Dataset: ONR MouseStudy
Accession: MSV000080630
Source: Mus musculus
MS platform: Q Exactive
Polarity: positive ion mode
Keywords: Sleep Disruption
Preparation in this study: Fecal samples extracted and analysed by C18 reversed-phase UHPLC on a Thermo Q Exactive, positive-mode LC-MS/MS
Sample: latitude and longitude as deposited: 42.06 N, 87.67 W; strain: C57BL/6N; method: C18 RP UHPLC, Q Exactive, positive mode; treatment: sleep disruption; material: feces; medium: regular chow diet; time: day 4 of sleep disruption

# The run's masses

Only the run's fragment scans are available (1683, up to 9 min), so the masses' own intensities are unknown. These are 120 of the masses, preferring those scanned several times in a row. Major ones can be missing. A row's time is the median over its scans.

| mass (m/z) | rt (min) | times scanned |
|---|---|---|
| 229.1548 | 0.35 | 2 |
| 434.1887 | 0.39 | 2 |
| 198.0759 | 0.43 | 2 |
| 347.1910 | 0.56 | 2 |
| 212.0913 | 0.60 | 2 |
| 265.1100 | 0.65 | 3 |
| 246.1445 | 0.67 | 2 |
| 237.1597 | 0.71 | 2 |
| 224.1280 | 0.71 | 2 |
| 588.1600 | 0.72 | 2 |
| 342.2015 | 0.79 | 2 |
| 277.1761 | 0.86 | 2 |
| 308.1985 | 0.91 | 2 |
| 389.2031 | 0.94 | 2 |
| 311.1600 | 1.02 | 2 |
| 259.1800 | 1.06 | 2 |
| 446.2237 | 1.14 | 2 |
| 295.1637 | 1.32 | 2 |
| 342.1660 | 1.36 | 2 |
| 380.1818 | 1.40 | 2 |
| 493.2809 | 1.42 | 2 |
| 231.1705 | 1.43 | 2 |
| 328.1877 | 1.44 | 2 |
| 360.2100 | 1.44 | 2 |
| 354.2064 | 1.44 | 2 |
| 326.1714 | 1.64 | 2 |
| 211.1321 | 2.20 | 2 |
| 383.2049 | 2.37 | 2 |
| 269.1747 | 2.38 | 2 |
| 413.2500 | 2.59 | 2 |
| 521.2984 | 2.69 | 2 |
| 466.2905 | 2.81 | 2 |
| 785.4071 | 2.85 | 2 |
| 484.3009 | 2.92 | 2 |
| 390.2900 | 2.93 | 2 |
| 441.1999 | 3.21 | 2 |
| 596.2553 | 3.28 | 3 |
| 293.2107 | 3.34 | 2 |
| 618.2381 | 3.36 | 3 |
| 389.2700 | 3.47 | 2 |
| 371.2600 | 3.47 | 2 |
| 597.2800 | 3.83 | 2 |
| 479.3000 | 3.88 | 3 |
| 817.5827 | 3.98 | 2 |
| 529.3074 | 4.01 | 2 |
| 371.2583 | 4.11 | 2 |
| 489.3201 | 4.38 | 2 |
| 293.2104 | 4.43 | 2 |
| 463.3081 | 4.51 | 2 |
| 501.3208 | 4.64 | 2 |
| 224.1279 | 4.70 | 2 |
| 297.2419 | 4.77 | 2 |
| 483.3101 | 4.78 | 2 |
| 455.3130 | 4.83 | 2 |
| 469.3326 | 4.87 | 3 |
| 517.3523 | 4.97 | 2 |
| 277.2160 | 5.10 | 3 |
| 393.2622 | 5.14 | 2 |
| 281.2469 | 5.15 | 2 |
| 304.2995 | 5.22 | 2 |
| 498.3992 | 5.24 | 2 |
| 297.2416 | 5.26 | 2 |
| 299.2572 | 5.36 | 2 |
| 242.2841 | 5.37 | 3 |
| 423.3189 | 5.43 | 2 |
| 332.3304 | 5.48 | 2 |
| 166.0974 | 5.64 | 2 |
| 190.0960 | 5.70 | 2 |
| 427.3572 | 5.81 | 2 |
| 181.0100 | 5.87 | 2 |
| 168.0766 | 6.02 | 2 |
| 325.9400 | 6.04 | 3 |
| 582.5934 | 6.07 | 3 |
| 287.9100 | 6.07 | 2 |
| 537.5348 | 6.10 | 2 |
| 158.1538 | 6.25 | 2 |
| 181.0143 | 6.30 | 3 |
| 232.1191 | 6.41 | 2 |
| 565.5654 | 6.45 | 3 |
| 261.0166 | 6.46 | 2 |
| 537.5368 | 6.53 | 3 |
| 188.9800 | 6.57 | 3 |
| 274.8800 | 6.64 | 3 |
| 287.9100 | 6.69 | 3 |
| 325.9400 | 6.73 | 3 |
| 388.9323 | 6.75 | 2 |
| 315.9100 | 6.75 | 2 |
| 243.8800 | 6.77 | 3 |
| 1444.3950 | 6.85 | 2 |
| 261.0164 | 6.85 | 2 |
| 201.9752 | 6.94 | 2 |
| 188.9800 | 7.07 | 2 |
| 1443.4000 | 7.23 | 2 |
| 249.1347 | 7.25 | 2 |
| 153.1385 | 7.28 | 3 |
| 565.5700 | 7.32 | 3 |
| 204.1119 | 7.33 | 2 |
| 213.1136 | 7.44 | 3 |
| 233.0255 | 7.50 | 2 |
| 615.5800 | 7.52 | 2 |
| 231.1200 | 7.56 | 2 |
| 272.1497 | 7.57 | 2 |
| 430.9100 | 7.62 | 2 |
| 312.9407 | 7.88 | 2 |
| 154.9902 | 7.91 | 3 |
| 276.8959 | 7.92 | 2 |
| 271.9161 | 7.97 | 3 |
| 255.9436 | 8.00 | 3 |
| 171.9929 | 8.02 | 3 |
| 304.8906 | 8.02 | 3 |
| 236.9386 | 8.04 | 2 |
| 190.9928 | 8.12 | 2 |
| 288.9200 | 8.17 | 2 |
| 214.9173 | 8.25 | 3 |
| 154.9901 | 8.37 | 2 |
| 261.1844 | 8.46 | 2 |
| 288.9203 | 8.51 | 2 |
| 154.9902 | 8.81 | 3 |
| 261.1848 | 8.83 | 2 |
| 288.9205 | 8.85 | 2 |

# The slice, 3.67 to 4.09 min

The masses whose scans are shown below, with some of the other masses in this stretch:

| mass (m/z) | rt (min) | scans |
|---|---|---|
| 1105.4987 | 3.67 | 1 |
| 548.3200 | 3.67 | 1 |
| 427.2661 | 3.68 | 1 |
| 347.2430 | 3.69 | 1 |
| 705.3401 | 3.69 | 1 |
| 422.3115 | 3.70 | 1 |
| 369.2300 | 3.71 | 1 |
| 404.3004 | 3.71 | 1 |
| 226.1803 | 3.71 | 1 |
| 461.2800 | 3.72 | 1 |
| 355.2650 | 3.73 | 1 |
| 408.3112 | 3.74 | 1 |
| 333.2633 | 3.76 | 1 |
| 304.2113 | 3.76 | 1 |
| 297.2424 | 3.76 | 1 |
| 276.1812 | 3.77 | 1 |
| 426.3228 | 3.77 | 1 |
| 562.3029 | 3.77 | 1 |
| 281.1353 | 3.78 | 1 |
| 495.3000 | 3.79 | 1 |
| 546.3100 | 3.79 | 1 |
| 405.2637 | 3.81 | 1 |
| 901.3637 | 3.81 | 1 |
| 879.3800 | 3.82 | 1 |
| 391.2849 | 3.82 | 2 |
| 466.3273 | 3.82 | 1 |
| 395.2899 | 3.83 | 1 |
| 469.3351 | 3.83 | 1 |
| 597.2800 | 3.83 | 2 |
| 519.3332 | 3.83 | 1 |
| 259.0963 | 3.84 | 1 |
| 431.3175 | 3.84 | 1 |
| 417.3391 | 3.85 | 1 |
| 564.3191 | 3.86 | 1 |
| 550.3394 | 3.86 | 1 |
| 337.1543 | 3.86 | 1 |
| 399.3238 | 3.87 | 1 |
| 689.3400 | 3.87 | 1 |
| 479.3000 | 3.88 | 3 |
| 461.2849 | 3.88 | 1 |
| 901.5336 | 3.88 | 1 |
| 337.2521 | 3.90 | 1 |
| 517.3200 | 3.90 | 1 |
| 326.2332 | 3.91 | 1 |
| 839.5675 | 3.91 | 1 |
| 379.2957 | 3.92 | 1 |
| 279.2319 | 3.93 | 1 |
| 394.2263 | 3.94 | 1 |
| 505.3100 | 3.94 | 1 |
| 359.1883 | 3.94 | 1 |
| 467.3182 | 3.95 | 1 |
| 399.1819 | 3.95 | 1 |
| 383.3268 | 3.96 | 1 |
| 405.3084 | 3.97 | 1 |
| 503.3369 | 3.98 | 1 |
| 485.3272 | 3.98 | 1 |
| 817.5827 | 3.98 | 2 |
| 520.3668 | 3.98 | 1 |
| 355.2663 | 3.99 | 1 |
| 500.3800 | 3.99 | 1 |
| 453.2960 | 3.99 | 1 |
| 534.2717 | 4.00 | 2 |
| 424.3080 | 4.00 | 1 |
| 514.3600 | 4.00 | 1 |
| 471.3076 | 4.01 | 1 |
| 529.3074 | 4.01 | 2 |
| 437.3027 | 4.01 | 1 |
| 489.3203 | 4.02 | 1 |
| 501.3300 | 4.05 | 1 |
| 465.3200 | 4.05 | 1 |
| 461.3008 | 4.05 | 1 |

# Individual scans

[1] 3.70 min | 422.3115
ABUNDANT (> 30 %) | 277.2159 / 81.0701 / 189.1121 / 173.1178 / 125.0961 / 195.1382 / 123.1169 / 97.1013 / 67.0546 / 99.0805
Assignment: Probably MG 18:1;O3, C21H40O7, as [M+NH4]+. Estimated probability 0.84.
Fragment ions:
67.0546 C5H7+
81.0701 C6H9+
97.1013 C7H13+
99.0805 C6H11O+
123.1169 C9H15+
125.0961 C8H13O+
173.1178 C9H17O3+
189.1121 C9H17O4+
195.1382 C12H19O2+
277.2159 C18H29O2+

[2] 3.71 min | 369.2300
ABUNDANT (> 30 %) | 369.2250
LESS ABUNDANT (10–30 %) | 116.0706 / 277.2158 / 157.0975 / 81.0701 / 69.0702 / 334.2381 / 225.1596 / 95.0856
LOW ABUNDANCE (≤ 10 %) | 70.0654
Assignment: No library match. Formula: undetermined. Low-mass fragments fit 116.0706 C5H10NO2+, 95.0856 C7H11+, 81.0701 C6H9+, 70.0654 C4H8N+, 69.0702 C5H9+. Commonly read as 70.0654 (proline immonium), though other structures fit.

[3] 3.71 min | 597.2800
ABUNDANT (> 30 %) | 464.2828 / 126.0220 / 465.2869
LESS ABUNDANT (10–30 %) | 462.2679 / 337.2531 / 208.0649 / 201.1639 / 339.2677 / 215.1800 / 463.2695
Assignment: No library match. Formula: undetermined.

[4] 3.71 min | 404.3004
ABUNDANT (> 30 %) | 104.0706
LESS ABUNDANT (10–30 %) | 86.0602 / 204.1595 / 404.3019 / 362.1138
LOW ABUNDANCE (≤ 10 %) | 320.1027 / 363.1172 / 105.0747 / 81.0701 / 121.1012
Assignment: Ion formula probably C21H42NO6+. A better scan would help confirm this. Estimated probability 0.69.
Fragment ions:
86.0602 C4H8NO+
104.0706 C4H10NO2+
204.1595 C10H22NO3+
404.3019 precursor

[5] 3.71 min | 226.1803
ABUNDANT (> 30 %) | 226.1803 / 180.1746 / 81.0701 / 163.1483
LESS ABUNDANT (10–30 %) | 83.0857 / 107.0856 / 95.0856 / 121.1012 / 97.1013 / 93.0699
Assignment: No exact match. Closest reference: FA 13:1;O2 ([M+H-H2O]+ 227.1642), shifted by -0.9840 (+HN -O). That gives C13H24NO2+. Most simply O replaced by NH (such as acid to amide), position undetermined. Treat the relationship as a lead only.
Fragment ions:
81.0701 C6H9+
83.0857 C6H11+
93.0699 C7H9+
95.0856 C7H11+
97.1013 C7H13+
107.0856 C8H11+
121.1012 C9H13+
163.1483 C12H19+ loss of CH5NO2
180.1746 C12H22N+ loss of CH2O2
226.1803 precursor

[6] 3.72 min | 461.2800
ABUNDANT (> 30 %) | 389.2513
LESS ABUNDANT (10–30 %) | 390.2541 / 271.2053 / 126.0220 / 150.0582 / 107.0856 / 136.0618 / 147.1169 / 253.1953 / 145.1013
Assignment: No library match. Formula: undetermined. Low-mass fragments fit 147.1169 C11H15+, 145.1013 C11H13+, 107.0856 C8H11+.

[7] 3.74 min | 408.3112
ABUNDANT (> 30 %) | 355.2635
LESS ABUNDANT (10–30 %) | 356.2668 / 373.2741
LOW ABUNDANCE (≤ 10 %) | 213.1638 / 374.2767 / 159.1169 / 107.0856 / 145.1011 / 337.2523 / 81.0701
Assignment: [M+NH4]+ of C24H38O4; a weak lead is 7alpha-hydroxy-3-oxo-5beta-cholan-24-oate, CC(CCC(=O)O)C1CCC2C3C(O)CC4CC(=O)CCC4(C)C3CCC12C or something close to it. Estimated probability 0.69. Class: Steroids and steroid derivatives.
Fragment ions:
81.0701 C6H9+
107.0856 C8H11+
145.1011 C11H13+
159.1169 C12H15+
213.1638 C16H21+
337.2523 C24H33O+
355.2635 C24H35O2+ loss of 2 H2O + NH3
373.2741 C24H37O3+ loss of H2O + NH3

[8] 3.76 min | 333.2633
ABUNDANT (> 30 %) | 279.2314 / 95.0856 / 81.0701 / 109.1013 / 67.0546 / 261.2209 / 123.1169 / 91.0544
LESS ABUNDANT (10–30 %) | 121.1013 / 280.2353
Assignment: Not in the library, but it fragments like 13,14-dihydro Prostaglandin F1-alpha (CCCCCC(O)CCC1C(O)CC(O)C1CCCCCCC(=O)O) offset by -26.0157 = -C2H2. Ion C18H37O5+, neutral C18H36O5. Probably C2H2 fewer; the site is not known. The scaffold is a hypothesis.
Fragment ions:
67.0546 C5H7+
81.0701 C6H9+
91.0544 C7H7+
95.0856 C7H11+
109.1013 C8H13+
121.1013 C9H13+
123.1169 C9H15+
261.2209 C18H29O+
279.2314 C18H31O2+ loss of 3 H2O

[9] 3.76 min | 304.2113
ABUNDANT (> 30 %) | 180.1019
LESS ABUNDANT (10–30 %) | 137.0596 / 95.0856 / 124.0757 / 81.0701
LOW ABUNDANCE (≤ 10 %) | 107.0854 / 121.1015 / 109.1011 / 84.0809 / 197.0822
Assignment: Ion formula probably C15H30NO5+. Another ion of the same compound would help confirm this. Much of the strong signal is not assigned to this ion.

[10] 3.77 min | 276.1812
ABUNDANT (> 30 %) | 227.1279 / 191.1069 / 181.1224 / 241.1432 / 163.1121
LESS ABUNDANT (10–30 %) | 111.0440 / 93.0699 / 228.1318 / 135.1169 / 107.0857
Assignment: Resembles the [M+NH4]+ spectrum of 4-Oxododecanedioic acid (O=C(O)CCCCCCCC(=O)CCC(=O)O, m/z 262.1649); the precursor differs by +CH2. Likely C13H22O5, observed as [M+NH4]+. The formula is firmer than the structure.
Fragment ions:
93.0699 C7H9+
107.0857 C8H11+
111.0440 C6H7O2+
135.1169 C10H15+
163.1121 C11H15O+
181.1224 C11H17O2+
191.1069 C12H15O2+
227.1279 C12H19O4+
241.1432 C13H21O4+ loss of H2O + NH3

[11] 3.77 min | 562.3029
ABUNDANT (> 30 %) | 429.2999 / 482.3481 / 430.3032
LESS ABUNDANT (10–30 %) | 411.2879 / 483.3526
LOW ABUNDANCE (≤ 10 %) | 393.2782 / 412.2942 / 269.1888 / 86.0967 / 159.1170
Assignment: Ion formula probably C27H48NO9S+. A better scan would help confirm this.

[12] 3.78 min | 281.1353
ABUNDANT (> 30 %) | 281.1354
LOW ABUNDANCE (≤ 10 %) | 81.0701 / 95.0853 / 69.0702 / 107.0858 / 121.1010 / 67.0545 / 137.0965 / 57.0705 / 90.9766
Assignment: Appears at about the same time as scan 10, and the two masses fit one molecule, C13H22O5, as [M+NH4]+ there and [M+Na]+ here. The ion is then C13H22NaO5+.
Fragment ions:
57.0705 C4H9+
67.0545 C5H7+
69.0702 C5H9+
81.0701 C6H9+
95.0853 C7H11+
107.0858 C8H11+
121.1010 C9H13+
137.0965 C9H13O+
281.1354 precursor

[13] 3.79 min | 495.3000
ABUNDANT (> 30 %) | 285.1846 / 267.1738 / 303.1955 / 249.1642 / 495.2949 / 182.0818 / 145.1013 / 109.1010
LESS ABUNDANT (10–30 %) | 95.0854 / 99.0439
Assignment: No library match. Tentative formulas, best first: C25H43N4O4S+, score 0.16. Low-mass fragments fit 145.1013 C11H13+, 109.1010 C8H13+, 95.0854 C7H11+.

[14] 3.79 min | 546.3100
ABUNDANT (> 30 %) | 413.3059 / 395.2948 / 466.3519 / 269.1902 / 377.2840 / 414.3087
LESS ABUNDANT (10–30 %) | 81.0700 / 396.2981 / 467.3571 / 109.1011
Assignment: Ion formula probably C27H48NO8S+. A better scan would help confirm this. Estimated probability 0.76.
Fragment ions:
81.0700 C6H9+
109.1011 C8H13+
269.1902 C19H25O+
466.3519 C27H48NO5+ loss of SO3

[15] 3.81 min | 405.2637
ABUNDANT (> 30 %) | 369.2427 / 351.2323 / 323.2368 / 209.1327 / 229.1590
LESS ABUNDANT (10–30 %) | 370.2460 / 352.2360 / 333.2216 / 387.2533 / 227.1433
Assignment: Likely formula C24H36O5 ([M+H]+, ion C24H37O5+). Estimated probability 0.93. Class: Steroids and steroid derivatives.
Chance of each structure for C24H36O5 [M+H]+:
0.10 7beta-hydroxy-3,12-dioxo-5beta-cholan-24-oate, CC(CCC(=O)O)C1CCC2C3C(O)CC4CC(=O)CCC4(C)C3CC(=O)C12C
0.90 none of these
Fragment ions:
209.1327 C16H17+
227.1433 C16H19O+
229.1590 C16H21O+
323.2368 C23H31O+
333.2216 C24H29O+
351.2323 C24H31O2+ loss of 3 H2O
369.2427 C24H33O3+ loss of 2 H2O
387.2533 C24H35O4+ loss of H2O

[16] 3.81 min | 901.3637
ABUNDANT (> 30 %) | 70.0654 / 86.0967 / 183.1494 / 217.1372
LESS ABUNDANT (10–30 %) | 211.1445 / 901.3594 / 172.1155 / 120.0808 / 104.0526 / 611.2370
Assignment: Likely formula C48H54N4O12 ([M+Na]+, ion C48H54N4NaO12+). Another ion of the same compound would help confirm this. Estimated probability 0.82.
Fragment ions:
70.0654 C4H8N+
86.0967 C5H12N+
120.0808 C8H10N+
183.1494 C10H19N2O+
901.3594 precursor

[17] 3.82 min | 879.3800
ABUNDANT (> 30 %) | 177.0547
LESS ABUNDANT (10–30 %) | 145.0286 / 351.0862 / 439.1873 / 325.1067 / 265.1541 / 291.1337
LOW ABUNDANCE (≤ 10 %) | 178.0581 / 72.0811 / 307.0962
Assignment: Appears at about the same time as scan 16, and together they fit one molecule, C48H54N4O12, as [M+Na]+ there and [M+H]+ here. The ion is then C48H55N4O12+.
Fragment ions:
72.0811 C4H10N+
145.0286 C9H5O2+
177.0547 C10H9O3+
265.1541 C14H21N2O3+
291.1337 C15H19N2O4+
439.1873 C24H27N2O6+

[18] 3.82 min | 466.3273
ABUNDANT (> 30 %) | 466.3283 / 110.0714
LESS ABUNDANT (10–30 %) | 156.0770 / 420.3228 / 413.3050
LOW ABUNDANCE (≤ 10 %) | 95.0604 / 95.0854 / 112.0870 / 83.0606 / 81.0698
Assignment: Ion formula probably C25H44N3O5+. Estimated probability 0.53.
Chance of each structure for C25H43N3O5 [M+H]+:
0.10 O=C(O)CCCCCCCCCCCCCCCCCC(=O)NC(Cc1cnc[nH]1)C(=O)O (in silico)
0.90 none of these
Fragment ions:
81.0698 C6H9+
83.0606 C4H7N2+
95.0604 C5H7N2+
95.0854 C7H11+
110.0714 C5H8N3+
112.0870 C5H10N3+
156.0770 C6H10N3O2+
413.3050 C25H39N3O2+•
420.3228 C24H42N3O3+ loss of CH2O2
466.3283 precursor

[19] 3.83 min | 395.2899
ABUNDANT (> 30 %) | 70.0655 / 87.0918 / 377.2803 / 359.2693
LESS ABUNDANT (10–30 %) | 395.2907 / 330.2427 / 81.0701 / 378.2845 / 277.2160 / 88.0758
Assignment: Ion formula C22H39N2O4+; adduct and structure open. Estimated probability 0.99.
Fragment ions:
70.0655 C4H8N+
81.0701 C6H9+
87.0918 C4H11N2+
88.0758 C4H10NO+
277.2160 C18H29O2+
330.2427 C21H32NO2+
359.2693 C22H35N2O2+ loss of 2 H2O
377.2803 C22H37N2O3+ loss of H2O
395.2907 precursor

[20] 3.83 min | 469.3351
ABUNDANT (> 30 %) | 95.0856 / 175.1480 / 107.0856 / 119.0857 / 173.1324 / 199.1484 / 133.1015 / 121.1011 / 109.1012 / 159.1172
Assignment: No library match. Formula: undetermined. Low-mass fragments fit 173.1324 C13H17+, 159.1172 C12H15+, 133.1015 C10H13+, 121.1011 C9H13+, 119.0857 C9H11+, 109.1012 C8H13+, 107.0856 C8H11+, 95.0856 C7H11+.

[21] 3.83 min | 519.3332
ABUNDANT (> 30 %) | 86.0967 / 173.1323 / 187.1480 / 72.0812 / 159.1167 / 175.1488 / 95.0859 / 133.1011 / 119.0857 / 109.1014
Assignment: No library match. Tentative formulas, best first: C31H43N4O3+, score 0.24. Low-mass fragments fit 173.1323 C13H17+, 159.1167 C12H15+, 133.1011 C10H13+, 119.0857 C9H11+, 109.1014 C8H13+, 95.0859 C7H11+, 86.0967 C5H12N+, 72.0812 C4H10N+. Commonly read as 86.0967 (leucine or isoleucine immonium), though other structures fit.

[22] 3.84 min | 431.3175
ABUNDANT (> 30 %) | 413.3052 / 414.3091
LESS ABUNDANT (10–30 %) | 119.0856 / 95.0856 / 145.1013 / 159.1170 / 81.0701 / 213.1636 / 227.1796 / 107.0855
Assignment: CC(CCCC(CO)C(=O)O)C1CCC2C3C(O)CC4CC(O)CCC4(C)C3CC(O)C12C or a close isomer (C27H46O6, [M+H-2H2O]+). Estimated probability 0.91.
Chance of each structure for C27H46O6 [M+H-2H2O]+:
0.32 CC(CCCC(CO)C(=O)O)C1CCC2C3C(O)CC4CC(O)CCC4(C)C3CC(O)C12C
0.07 CC(CCC(O)C(C)C(=O)O)C1CCC2C3C(O)CC4CC(O)CCC4(C)C3CC(O)C12C
0.04 CC(CC(O)CC(C)C1CCC2C3C(O)CC4CC(O)CCC4(C)C3CC(O)C12C)C(=O)O
0.57 none of these
Fragment ions:
81.0701 C6H9+
95.0856 C7H11+
107.0855 C8H11+
119.0856 C9H11+
145.1013 C11H13+
159.1170 C12H15+
213.1636 C16H21+
227.1796 C17H23+
413.3052 C27H41O3+ loss of H2O

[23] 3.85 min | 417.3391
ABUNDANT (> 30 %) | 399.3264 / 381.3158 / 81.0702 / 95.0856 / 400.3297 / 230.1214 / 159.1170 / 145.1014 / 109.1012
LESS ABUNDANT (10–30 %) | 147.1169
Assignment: Ion formula C27H45O3+; adduct and structure open. Estimated probability 0.98. Class: Steroids and steroid derivatives. A better scan would help confirm this.
Fragment ions:
81.0702 C6H9+
95.0856 C7H11+
109.1012 C8H13+
145.1014 C11H13+
147.1169 C11H15+
159.1170 C12H15+
381.3158 C27H41O+ loss of 2 H2O
399.3264 C27H43O2+ loss of H2O

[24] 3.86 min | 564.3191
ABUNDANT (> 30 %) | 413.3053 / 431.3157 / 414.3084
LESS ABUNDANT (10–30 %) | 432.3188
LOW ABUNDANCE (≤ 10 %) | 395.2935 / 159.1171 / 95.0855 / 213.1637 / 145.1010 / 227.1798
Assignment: Likely formula C27H46O9S ([M+NH4]+, ion C27H50NO9S+).

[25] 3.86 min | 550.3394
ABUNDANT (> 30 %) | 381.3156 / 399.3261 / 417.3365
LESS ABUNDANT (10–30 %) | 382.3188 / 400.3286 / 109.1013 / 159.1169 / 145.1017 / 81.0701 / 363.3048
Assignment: Likely formula C27H48O8S ([M+NH4]+, ion C27H52NO8S+).

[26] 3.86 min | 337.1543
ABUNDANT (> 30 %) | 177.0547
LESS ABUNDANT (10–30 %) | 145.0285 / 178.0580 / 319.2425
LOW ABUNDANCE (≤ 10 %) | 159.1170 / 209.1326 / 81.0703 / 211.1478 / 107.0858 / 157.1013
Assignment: [M+H]+ of C20H20N2O3; best candidate, uncertain: COc1cc(C=CC(=O)NCCc2c[nH]c3ccccc23)ccc1O. Estimated probability 0.57.
Chance of each structure for C20H20N2O3 [M+H]+:
0.57 COc1cc(C=CC(=O)NCCc2c[nH]c3ccccc23)ccc1O
0.43 none of these
Fragment ions:
145.0285 C9H5O2+
159.1170 C12H15+
177.0547 C10H9O3+

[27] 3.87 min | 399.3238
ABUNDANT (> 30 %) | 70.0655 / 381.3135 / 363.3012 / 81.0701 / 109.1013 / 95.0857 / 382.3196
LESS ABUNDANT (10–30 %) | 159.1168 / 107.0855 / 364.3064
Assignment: Likely formula C22H42N2O4 ([M+H]+, ion C22H43N2O4+). Estimated probability 0.90.
Fragment ions:
70.0655 C4H8N+
81.0701 C6H9+
95.0857 C7H11+
107.0855 C8H11+
109.1013 C8H13+
159.1168 C12H15+
363.3012 C22H39N2O2+ loss of 2 H2O
381.3135 C22H41N2O3+ loss of H2O

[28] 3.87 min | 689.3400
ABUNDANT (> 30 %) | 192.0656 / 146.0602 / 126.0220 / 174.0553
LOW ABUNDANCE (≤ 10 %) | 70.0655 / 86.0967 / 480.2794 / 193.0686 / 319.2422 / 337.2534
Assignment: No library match. Formula: undetermined. Low-mass fragments fit 86.0967 C5H12N+, 70.0655 C4H8N+.

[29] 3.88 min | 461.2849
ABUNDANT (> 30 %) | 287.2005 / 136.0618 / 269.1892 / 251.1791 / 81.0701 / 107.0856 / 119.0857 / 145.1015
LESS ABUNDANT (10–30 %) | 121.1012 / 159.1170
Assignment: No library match. Formula: undetermined. Low-mass fragments fit 159.1170 C12H15+, 145.1015 C11H13+, 121.1012 C9H13+, 119.0857 C9H11+, 107.0856 C8H11+, 81.0701 C6H9+.

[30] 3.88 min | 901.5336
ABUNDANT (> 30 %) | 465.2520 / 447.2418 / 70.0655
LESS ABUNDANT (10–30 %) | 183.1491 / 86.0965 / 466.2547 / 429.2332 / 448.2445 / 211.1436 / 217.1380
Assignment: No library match. Formula: undetermined. Low-mass fragments fit 86.0965 C5H12N+, 70.0655 C4H8N+. Commonly read as 86.0965 (leucine or isoleucine immonium), 70.0655 (proline immonium), though other structures fit.

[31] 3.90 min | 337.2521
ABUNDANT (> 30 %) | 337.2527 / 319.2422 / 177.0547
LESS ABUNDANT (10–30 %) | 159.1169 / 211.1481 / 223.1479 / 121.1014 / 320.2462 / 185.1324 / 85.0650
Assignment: Ion formula probably C24H33O+. A better scan would help confirm this. Estimated probability 0.79.
Fragment ions:
85.0650 C5H9O+
121.1014 C9H13+
159.1169 C12H15+
185.1324 C14H17+
211.1481 C16H19+
223.1479 C17H19+
319.2422 C24H31+ loss of H2O
337.2527 precursor

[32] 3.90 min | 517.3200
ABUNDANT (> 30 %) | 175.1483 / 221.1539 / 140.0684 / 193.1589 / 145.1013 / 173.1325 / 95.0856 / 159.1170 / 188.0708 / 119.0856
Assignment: Ion formula probably C30H45O7+. Estimated probability 0.50.
Fragment ions:
95.0856 C7H11+
119.0856 C9H11+
145.1013 C11H13+
159.1170 C12H15+
173.1325 C13H17+
175.1483 C13H19+
193.1589 C13H21O+
221.1539 C14H21O2+

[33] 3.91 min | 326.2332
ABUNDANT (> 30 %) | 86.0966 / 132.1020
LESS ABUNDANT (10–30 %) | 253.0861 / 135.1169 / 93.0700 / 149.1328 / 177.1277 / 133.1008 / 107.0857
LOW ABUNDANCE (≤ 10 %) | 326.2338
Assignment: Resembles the [M+H]+ spectrum of JA-L-Ile (CCC=CCC1C(=O)CCC1CC(=O)NC(C(=O)O)C(C)CC, m/z 324.2169); the precursor differs by +H2. So [M+H]+ of C18H31NO4. Treat the relationship as a lead only.
Fragment ions:
86.0966 C5H12N+
93.0700 C7H9+
107.0857 C8H11+
132.1020 C6H14NO2+
133.1008 C10H13+
135.1169 C10H15+
149.1328 C11H17+
177.1277 C12H17O+
326.2338 precursor

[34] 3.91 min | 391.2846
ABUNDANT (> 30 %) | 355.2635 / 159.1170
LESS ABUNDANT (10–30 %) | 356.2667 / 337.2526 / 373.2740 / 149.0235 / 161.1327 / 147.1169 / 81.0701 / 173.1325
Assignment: Likely formula C24H38O4 ([M+H]+, ion C24H39O4+). Estimated probability 0.81. Class: Steroids and steroid derivatives.
Chance of each structure for C24H38O4 [M+H]+:
0.06 3beta,6beta-Dihydroxychol-4-en-24-oic Acid, CC(CCC(=O)O)C1CCC2C3CC(O)C4=CC(O)CCC4(C)C3CCC12C
0.06 3beta,7beta-Dihydroxychol-5-en-24-oic Acid, CC(CCC(=O)O)C1CCC2C3C(O)C=C4CC(O)CCC4(C)C3CCC12C
0.88 none of these
Fragment ions:
81.0701 C6H9+
147.1169 C11H15+
149.0235 C8H5O3+
159.1170 C12H15+
161.1327 C12H17+
173.1325 C13H17+
337.2526 C24H33O+ loss of 3 H2O
355.2635 C24H35O2+ loss of 2 H2O
373.2740 C24H37O3+ loss of H2O

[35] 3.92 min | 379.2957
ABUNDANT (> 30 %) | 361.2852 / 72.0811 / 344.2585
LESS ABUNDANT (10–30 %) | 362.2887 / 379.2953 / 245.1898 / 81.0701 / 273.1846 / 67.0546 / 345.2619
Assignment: Likely formula C22H38N2O3 ([M+H]+, ion C22H39N2O3+). Estimated probability 0.89.
Fragment ions:
67.0546 C5H7+
72.0811 C4H10N+
81.0701 C6H9+
245.1898 C17H25O+
344.2585 C22H34NO2+ loss of H2O + NH3
361.2852 C22H37N2O2+ loss of H2O
379.2953 precursor

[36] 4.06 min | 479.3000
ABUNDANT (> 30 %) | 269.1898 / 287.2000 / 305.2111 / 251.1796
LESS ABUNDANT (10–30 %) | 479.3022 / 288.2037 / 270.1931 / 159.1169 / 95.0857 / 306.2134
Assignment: Likely formula C27H42O7 ([M+H]+, ion C27H43O7+). Estimated probability 0.99. Class: Steroids and steroid derivatives.
Fragment ions:
95.0857 C7H11+
159.1169 C12H15+
251.1796 C19H23+
269.1898 C19H25O+
287.2000 C19H27O2+
305.2111 C19H29O3+
479.3022 precursor

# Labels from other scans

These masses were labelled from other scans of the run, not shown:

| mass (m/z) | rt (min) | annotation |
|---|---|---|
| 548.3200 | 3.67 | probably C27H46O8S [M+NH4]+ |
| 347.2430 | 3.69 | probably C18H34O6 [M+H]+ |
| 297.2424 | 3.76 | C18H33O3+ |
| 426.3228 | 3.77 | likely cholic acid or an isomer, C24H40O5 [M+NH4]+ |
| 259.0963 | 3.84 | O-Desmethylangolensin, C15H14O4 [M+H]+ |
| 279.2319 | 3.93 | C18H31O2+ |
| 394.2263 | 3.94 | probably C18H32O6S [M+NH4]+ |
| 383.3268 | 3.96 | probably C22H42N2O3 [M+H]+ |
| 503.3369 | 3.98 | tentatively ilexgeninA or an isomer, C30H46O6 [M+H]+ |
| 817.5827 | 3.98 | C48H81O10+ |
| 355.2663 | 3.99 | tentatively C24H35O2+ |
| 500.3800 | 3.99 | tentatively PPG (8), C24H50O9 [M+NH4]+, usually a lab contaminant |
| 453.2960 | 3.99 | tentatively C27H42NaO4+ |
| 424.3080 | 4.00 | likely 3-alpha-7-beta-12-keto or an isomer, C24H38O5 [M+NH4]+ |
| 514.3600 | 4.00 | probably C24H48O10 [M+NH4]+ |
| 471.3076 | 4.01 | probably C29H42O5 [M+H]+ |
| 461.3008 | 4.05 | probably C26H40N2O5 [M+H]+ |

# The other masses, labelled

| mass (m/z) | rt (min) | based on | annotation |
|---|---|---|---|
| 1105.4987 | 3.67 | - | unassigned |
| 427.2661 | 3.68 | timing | probably [M+Na]+ of the molecule that gives 422.3115 (likely MG 18:1;O3) |
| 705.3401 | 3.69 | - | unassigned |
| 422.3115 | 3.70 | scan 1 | likely MG 18:1;O3, C21H40O7 [M+NH4]+ |
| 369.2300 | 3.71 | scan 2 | unassigned |
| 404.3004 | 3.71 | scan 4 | tentatively C21H42NO6+ |
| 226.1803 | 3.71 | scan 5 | C13H24NO2+ |
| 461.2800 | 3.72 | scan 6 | unassigned |
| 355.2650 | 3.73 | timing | probably [M+H-2H2O]+ of the molecule that gives 408.3112 (tentatively 7alpha-hydroxy-3-oxo-5beta-cholan-24-oate or an isomer) |
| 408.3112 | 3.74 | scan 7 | tentatively 7alpha-hydroxy-3-oxo-5beta-cholan-24-oate or an isomer, C24H38O4 [M+NH4]+ |
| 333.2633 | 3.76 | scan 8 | C18H37O5+ |
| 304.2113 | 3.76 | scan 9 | tentatively C15H30NO5+ (the spectrum may be mixed) |
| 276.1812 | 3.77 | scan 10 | probably C13H22O5 [M+NH4]+ |
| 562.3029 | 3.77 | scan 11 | tentatively C27H48NO9S+ |
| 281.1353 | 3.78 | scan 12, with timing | probably [M+Na]+ of the molecule that gives 276.1812 (C13H22O5) |
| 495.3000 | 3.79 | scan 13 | unassigned |
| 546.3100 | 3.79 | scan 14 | tentatively C27H48NO8S+ |
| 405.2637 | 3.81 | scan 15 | probably C24H36O5 [M+H]+ |
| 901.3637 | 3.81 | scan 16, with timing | probably [M+Na]+ of the molecule that gives 879.3800 (C48H54N4O12) |
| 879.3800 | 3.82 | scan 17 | probably C48H54N4O12 [M+H]+ |
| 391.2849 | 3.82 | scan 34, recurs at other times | probably C24H38O4 [M+H]+ (perhaps background, or a peak's tail) |
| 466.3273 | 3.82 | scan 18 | tentatively C25H44N3O5+ |
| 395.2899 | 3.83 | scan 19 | C22H39N2O4+ |
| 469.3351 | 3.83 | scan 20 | unassigned |
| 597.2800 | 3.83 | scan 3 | unassigned |
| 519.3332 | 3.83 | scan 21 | unassigned |
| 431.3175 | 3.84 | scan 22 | CC(CCCC(CO)C(=O)O)C1CCC2C3C(O)CC4CC(O)CCC4(C)C3CC(O)C12C or an isomer, C27H46O6 [M+H-2H2O]+ |
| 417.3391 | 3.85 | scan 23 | probably C27H45O3+ |
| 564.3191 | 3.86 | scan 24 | probably C27H46O9S [M+NH4]+ |
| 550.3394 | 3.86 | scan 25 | probably C27H48O8S [M+NH4]+ |
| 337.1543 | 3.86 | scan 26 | tentatively COc1cc(C=CC(=O)NCCc2c[nH]c3ccccc23)ccc1O, C20H20N2O3 [M+H]+ |
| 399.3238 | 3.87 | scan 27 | probably C22H42N2O4 [M+H]+ |
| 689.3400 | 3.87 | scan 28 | unassigned |
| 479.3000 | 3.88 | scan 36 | probably C27H42O7 [M+H]+ |
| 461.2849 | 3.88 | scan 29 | unassigned |
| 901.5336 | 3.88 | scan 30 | unassigned |
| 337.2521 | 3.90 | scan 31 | tentatively C24H33O+ |
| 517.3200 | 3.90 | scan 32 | tentatively C30H45O7+ |
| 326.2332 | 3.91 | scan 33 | probably C18H31NO4 [M+H]+ |
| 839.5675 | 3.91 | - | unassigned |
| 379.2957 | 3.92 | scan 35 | probably C22H38N2O3 [M+H]+ |
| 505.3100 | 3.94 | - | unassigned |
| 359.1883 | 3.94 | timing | probably [M+H-H2O]+ of the molecule that gives 394.2263 (C18H32O6S) |
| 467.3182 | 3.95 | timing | probably [M+H-2H2O]+ of the molecule that gives 503.3369 (tentatively ilexgeninA or an isomer) |
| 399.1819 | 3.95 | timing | probably [M+Na]+ of the molecule that gives 394.2263 (C18H32O6S) |
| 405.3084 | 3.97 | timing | probably [M+Na]+ of the molecule that gives 383.3268 (C22H42N2O3) |
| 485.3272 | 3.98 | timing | probably [M+H-H2O]+ of the molecule that gives 503.3369 (tentatively ilexgeninA or an isomer) |
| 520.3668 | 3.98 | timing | probably [M+NH4]+ of the molecule that gives 503.3369 (tentatively ilexgeninA or an isomer) |
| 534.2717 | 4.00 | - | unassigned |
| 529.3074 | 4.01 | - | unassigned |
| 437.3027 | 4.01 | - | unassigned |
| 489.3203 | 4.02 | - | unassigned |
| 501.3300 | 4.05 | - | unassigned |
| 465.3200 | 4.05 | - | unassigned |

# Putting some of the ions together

- At 3.70 min, 2 masses probably come from one molecule, likely MG 18:1;O3 (C21H40O7): 422.3115 [M+NH4]+ and 427.2661 [M+Na]+.
- At 3.74 min, 2 masses probably come from one molecule, tentatively 7alpha-hydroxy-3-oxo-5beta-cholan-24-oate or an isomer (C24H38O4): 408.3112 [M+NH4]+ and 355.2650 [M+H-2H2O]+.
- At 3.77 min, 2 masses probably come from one molecule, C13H22O5: 276.1812 [M+NH4]+ and 281.1353 [M+Na]+.
- At 3.82 min, 2 masses probably come from one molecule, C48H54N4O12: 879.3800 [M+H]+ and 901.3637 [M+Na]+.
- At 3.94 min, 3 masses probably come from one molecule, C18H32O6S: 394.2263 [M+NH4]+, 399.1819 [M+Na]+ and 359.1883 [M+H-H2O]+.
- At 3.96 min, 2 masses probably come from one molecule, C22H42N2O3: 383.3268 [M+H]+ and 405.3084 [M+Na]+.
- At 3.98 min, 4 masses probably come from one molecule, tentatively ilexgeninA or an isomer (C30H46O6): 503.3369 [M+H]+, 520.3668 [M+NH4]+, 485.3272 [M+H-H2O]+ and 467.3182 [M+H-2H2O]+.